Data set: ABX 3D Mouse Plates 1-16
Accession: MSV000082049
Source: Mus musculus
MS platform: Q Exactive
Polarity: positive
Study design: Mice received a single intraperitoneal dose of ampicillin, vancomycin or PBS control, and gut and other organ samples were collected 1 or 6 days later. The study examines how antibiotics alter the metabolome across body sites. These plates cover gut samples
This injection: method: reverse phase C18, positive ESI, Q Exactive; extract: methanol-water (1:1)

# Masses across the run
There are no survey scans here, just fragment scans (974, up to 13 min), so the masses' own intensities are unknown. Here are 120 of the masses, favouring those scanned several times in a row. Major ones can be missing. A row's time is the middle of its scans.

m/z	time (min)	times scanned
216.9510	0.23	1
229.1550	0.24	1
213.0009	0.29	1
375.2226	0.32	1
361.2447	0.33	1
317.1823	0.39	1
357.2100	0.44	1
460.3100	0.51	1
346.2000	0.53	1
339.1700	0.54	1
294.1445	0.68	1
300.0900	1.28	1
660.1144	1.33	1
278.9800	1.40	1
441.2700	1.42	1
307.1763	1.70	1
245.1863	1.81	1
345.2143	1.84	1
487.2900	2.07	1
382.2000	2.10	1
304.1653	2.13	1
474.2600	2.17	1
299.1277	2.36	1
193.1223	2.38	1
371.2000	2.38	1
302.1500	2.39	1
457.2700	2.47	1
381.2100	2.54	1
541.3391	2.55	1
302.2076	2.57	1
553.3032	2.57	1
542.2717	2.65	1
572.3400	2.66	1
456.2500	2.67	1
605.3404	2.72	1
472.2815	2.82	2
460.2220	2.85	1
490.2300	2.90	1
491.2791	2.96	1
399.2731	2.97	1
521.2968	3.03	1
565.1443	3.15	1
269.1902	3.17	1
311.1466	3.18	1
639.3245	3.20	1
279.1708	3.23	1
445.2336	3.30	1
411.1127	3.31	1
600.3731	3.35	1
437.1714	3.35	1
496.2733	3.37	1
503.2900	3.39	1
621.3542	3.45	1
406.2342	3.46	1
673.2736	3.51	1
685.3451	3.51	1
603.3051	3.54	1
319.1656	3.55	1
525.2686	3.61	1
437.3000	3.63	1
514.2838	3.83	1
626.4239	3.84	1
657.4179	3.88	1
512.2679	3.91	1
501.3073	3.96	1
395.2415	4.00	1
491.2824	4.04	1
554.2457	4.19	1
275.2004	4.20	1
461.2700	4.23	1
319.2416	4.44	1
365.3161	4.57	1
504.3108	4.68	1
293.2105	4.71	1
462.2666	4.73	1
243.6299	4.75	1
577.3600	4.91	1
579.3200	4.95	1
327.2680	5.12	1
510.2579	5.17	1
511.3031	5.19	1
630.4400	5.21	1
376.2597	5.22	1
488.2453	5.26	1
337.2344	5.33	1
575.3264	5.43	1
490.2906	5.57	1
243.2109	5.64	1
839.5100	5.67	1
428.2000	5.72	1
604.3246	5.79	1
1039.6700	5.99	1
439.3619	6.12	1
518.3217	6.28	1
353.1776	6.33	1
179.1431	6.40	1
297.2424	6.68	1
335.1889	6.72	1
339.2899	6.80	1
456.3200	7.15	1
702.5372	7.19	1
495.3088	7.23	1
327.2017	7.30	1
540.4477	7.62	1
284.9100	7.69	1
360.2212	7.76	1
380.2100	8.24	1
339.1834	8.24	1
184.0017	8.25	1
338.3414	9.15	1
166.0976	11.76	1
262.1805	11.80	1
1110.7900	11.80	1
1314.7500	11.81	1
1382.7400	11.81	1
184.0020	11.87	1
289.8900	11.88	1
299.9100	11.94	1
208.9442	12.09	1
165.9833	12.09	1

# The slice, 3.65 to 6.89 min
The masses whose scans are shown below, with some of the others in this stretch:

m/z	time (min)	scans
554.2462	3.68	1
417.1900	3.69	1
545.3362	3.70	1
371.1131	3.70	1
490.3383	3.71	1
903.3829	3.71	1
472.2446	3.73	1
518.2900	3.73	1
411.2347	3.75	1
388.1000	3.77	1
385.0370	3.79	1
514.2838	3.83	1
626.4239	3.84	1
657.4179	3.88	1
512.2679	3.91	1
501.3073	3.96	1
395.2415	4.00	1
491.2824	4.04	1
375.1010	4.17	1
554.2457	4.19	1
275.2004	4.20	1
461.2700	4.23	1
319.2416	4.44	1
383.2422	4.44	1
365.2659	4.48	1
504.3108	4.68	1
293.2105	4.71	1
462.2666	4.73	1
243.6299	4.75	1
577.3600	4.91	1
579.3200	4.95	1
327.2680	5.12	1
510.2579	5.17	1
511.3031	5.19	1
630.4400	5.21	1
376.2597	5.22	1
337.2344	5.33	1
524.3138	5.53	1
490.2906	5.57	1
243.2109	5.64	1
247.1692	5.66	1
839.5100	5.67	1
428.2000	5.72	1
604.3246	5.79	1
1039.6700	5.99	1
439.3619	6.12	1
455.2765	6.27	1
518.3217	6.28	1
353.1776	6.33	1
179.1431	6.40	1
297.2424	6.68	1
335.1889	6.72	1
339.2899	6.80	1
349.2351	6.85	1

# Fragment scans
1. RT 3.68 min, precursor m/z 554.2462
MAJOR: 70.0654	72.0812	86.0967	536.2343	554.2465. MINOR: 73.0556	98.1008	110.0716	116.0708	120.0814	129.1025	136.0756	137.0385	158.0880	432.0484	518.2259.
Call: Neutral losses: H2O to 536.2343, 2 H2O to 518.2259. Small ions: 129.1025 C6H13N2O+, 120.0814 C8H10N+, 116.0708 C5H10NO2+, 86.0967 C5H12N+, 72.0812 C4H10N+, 70.0654 C4H8N+. Candidate ion formulas, none certain: C30H34F2N3O5+ 0.17.

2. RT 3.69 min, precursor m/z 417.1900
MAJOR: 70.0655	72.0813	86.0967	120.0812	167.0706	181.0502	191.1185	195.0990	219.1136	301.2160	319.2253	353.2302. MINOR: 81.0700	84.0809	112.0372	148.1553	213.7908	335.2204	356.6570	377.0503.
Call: Small ions: 148.1553 C5H18N5+, 120.0812 C8H10N+, 86.0967 C5H12N+, 84.0809 C5H10N+, 81.0700 C6H9+, 72.0813 C4H10N+, 70.0655 C4H8N+.

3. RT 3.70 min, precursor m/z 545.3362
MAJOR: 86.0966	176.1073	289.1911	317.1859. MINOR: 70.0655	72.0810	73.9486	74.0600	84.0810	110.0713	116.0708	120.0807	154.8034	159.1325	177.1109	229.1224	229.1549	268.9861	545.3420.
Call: Likely formula C29H44N4O6 ([M+H]+, ion C29H45N4O6+).
Peak assignments:
  70.0655 C4H8N+
  86.0966 C5H12N+
  110.0713 C5H8N3+
  116.0708 C5H10NO2+
  176.1073 C11H14NO+
  229.1549 C11H21N2O3+
  289.1911 C17H25N2O2+
  317.1859 C18H25N2O3+

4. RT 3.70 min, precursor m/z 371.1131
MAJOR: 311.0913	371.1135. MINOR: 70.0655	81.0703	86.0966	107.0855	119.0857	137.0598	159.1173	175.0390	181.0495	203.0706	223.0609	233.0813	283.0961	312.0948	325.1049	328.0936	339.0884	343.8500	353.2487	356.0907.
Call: Neutral losses: CH4O to 339.0884, C2H4O2 to 311.0913. Small ions: 86.0966 C5H12N+, 70.0655 C4H8N+.

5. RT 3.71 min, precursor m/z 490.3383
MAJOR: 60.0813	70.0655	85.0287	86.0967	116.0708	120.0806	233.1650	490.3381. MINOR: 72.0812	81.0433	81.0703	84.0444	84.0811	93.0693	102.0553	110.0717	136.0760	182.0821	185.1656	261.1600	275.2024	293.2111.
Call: A weak lead: CAR 18:1;O4, C25H47NO8, [M+H]+. This scan alone may not settle the call.
Peak assignments:
  60.0813 C3H10N+
  70.0655 C4H8N+
  72.0812 C4H10N+
  81.0703 C6H9+
  84.0444 C4H6NO+
  84.0811 C5H10N+
  85.0287 C4H5O2+
  86.0967 C5H12N+
  93.0693 C7H9+
  102.0553 C4H8NO2+
  116.0708 C5H10NO2+
  120.0806 C8H10N+
  136.0760 C8H10NO+
  182.0821 C9H12NO3+
  490.3381 precursor

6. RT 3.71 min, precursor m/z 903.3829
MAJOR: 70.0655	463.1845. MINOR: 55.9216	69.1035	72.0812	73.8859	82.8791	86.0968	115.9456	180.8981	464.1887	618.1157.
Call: Tentatively Diferuloyl putrescine, COc1cc(C=CC(=O)NCCCCNC(=O)C=Cc2ccc(O)c(OC)c2)ccc1O or a related isomer (C24H28N2O6, [2M+Na]+). Another ion of the same compound would help confirm this.
Peak assignments:
  70.0655 C4H8N+
  72.0812 C4H10N+
  86.0968 C5H12N+
  618.1157 C31H21N3NaO10+

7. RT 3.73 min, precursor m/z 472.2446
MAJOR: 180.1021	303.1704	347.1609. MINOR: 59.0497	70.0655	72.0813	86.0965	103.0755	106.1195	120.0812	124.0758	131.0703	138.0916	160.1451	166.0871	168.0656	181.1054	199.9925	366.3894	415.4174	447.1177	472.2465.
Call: Ion formula probably C25H34N3O6+. Another ion of the same compound would help confirm this.
Peak assignments:
  59.0497 C3H7O+
  70.0655 C4H8N+
  86.0965 C5H12N+
  120.0812 C8H10N+
  124.0758 C7H10NO+
  131.0703 C6H11O3+
  168.0656 C8H10NO3+
  180.1021 C10H14NO2+
  303.1704 C17H23N2O3+
  347.1609 C18H23N2O5+
  472.2465 precursor

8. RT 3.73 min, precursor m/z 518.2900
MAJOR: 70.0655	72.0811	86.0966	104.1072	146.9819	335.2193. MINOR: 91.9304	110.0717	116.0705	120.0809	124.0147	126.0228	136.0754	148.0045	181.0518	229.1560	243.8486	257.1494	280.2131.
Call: Small ions: 120.0809 C8H10N+, 116.0705 C5H10NO2+, 104.1072 C5H14NO+, 86.0966 C5H12N+, 72.0811 C4H10N+, 70.0655 C4H8N+.

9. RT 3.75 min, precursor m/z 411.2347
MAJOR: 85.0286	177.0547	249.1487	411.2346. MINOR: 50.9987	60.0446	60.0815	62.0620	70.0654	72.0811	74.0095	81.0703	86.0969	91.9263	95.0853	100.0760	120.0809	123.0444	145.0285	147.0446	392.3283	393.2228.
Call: Small ions: 123.0444 C7H7O2+, 120.0809 C8H10N+, 100.0760 C5H10NO+, 95.0853 C7H11+, 86.0969 C5H12N+, 85.0286 C4H5O2+, 81.0703 C6H9+, 72.0811 C4H10N+, 70.0654 C4H8N+, 60.0815 C3H10N+, 60.0446 C2H6NO+.

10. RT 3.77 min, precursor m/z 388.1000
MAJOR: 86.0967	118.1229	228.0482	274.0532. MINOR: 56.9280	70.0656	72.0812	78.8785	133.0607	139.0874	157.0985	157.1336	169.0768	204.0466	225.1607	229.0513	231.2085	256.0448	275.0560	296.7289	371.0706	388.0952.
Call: Candidate ion formulas, none certain: C15H22N3O5S2+ 0.64. Under C15H22N3O5S2+: assigned ions: 118.1229 C6H16NO+, 86.0967 C5H12N+.

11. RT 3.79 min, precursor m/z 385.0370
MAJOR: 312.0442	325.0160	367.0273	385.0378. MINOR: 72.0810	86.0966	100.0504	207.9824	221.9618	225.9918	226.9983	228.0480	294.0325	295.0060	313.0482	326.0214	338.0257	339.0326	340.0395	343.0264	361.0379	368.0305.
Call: Neutral losses: H2O to 367.0273, C2H2O to 343.0264, CH2O2 to 339.0326, C2H4O2 to 325.0160. Small ions: 100.0504 C3H6N3O+, 86.0966 C5H12N+, 72.0810 C4H10N+. Candidate ion formulas, none certain: C11H17N2O9S2+ 0.16.

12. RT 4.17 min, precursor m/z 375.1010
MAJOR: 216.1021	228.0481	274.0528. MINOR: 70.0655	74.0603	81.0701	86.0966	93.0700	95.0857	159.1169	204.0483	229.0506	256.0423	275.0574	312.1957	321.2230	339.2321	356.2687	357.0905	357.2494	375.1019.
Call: Likely formula C18H18N2O5S ([M+H]+, ion C18H19N2O5S+). Class: Carboxylic acids and derivatives.
Peak assignments:
  70.0655 C4H8N+
  216.1021 C13H14NO2+
  228.0481 C13H10NOS+
  274.0528 C14H12NO3S+
  357.0905 C18H17N2O4S+ loss of H2O
  375.1019 precursor

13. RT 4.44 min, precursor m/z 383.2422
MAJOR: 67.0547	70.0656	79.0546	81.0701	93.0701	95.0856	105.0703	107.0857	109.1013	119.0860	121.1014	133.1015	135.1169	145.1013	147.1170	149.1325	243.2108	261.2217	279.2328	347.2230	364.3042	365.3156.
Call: Small ions: 149.1325 C11H17+, 147.1170 C11H15+, 145.1013 C11H13+, 135.1169 C10H15+, 133.1015 C10H13+, 121.1014 C9H13+, 119.0860 C9H11+, 109.1013 C8H13+, 107.0857 C8H11+, 105.0703 C8H9+, 95.0856 C7H11+, 93.0701 C7H9+, 81.0701 C6H9+, 79.0546 C6H7+, 70.0656 C4H8N+, 67.0547 C5H7+.

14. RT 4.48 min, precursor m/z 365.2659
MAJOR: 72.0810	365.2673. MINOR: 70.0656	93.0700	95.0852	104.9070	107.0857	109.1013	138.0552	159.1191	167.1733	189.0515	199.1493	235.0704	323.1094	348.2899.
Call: Small ions: 138.0552 C7H8NO2+, 109.1013 C8H13+, 107.0857 C8H11+, 95.0852 C7H11+, 93.0700 C7H9+, 72.0810 C4H10N+, 70.0656 C4H8N+.

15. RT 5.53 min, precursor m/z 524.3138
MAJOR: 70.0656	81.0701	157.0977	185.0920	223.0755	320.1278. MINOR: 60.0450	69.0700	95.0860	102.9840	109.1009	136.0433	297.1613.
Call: Likely formula C27H45N3O5S ([M+H]+, ion C27H46N3O5S+).
Peak assignments:
  60.0450 C2H6NO+
  70.0656 C4H8N+
  81.0701 C6H9+
  95.0860 C7H11+
  109.1009 C8H13+
  136.0433 C4H10NO2S+
  157.0977 C7H13N2O2+
  185.0920 C8H13N2O3+
  320.1278 C12H22N3O5S+

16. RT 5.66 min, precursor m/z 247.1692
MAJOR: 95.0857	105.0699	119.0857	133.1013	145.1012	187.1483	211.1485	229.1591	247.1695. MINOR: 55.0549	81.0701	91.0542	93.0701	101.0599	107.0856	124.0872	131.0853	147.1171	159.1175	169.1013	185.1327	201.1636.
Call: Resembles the [M+H-H2O]+ spectrum of 7-methylidene-10-oxo-4-propan-2-ylundec-5-enoic acid (C=C(C=CC(CCC(=O)O)C(C)C)CCC(C)=O, m/z 235.1693); the precursor differs by +C. That gives C16H23O2+. The formula is firmer than the structure.
Peak assignments:
  55.0549 C4H7+
  81.0701 C6H9+
  91.0542 C7H7+
  93.0701 C7H9+
  95.0857 C7H11+
  101.0599 C5H9O2+
  105.0699 C8H9+
  107.0856 C8H11+
  119.0857 C9H11+
  131.0853 C10H11+
  133.1013 C10H13+
  145.1012 C11H13+
  147.1171 C11H15+
  159.1175 C12H15+ loss of C4H8O2
  169.1013 C13H13+
  185.1327 C14H17+ loss of C2H6O2
  187.1483 C14H19+ loss of C2H4O2
  211.1485 C16H19+ loss of 2 H2O
  229.1591 C16H21O+ loss of H2O
  247.1695 precursor

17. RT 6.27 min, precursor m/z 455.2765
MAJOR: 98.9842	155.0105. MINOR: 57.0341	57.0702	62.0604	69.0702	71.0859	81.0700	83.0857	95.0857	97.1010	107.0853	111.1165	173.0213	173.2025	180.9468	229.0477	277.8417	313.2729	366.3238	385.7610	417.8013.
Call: Likely formula C21H43O8P ([M+H]+, ion C21H44O8P+). Class: Glycerophospholipids.
Peak assignments:
  83.0857 C6H11+
  95.0857 C7H11+
  97.1010 C7H13+
  98.9842 H4O4P+
  155.0105 C3H8O5P+
  173.0213 C3H10O6P+
  229.0477 C6H14O7P+
  313.2729 C19H37O3+

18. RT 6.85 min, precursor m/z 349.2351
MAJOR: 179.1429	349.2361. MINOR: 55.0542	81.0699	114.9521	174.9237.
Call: Composition C19H34NaO4+; not identified further. Another ion of the same compound would help confirm this.
Peak assignments:
  55.0542 C4H7+
  81.0699 C6H9+
  179.1429 C12H19O+
  349.2361 precursor

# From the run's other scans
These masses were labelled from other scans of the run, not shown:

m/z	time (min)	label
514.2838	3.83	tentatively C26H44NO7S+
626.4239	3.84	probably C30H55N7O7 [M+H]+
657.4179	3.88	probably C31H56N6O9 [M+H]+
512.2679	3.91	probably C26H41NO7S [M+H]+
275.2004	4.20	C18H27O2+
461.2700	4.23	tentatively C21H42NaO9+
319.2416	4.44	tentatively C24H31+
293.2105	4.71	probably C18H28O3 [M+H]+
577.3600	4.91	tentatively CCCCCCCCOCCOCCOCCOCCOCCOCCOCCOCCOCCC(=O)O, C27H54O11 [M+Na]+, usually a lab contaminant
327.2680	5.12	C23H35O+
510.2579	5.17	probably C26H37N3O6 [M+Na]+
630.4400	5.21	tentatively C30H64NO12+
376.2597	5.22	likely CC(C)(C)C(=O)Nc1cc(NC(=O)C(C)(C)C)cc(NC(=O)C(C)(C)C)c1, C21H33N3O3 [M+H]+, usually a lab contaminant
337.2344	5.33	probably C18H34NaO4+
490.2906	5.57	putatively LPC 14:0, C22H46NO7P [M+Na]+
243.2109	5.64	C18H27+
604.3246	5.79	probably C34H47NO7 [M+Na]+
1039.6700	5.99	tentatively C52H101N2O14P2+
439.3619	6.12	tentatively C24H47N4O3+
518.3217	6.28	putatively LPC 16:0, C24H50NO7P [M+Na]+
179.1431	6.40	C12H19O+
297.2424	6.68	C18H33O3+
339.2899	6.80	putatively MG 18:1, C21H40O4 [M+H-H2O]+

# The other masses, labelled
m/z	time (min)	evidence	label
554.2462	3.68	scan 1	unknown
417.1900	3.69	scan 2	unknown
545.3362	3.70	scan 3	probably C29H44N4O6 [M+H]+
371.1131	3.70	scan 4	unknown
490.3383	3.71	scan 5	tentatively CAR 18:1;O4, C25H47NO8 [M+H]+
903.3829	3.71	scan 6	tentatively Diferuloyl putrescine or an isomer, C24H28N2O6 [2M+Na]+
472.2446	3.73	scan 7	tentatively C25H34N3O6+
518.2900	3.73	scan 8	unknown
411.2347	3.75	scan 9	unknown
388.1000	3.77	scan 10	unknown
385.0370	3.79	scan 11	unknown
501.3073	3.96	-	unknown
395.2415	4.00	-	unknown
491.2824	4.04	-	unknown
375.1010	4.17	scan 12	probably C18H18N2O5S [M+H]+
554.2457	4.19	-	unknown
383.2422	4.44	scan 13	unknown
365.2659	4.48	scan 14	unknown
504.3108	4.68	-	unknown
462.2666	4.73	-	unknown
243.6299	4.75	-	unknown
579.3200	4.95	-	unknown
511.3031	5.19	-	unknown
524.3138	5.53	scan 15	probably C27H45N3O5S [M+H]+
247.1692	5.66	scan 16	C16H23O2+
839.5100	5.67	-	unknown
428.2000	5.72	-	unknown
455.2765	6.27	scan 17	probably C21H43O8P [M+H]+
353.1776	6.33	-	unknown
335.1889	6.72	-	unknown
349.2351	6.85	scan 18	probably C19H34NaO4+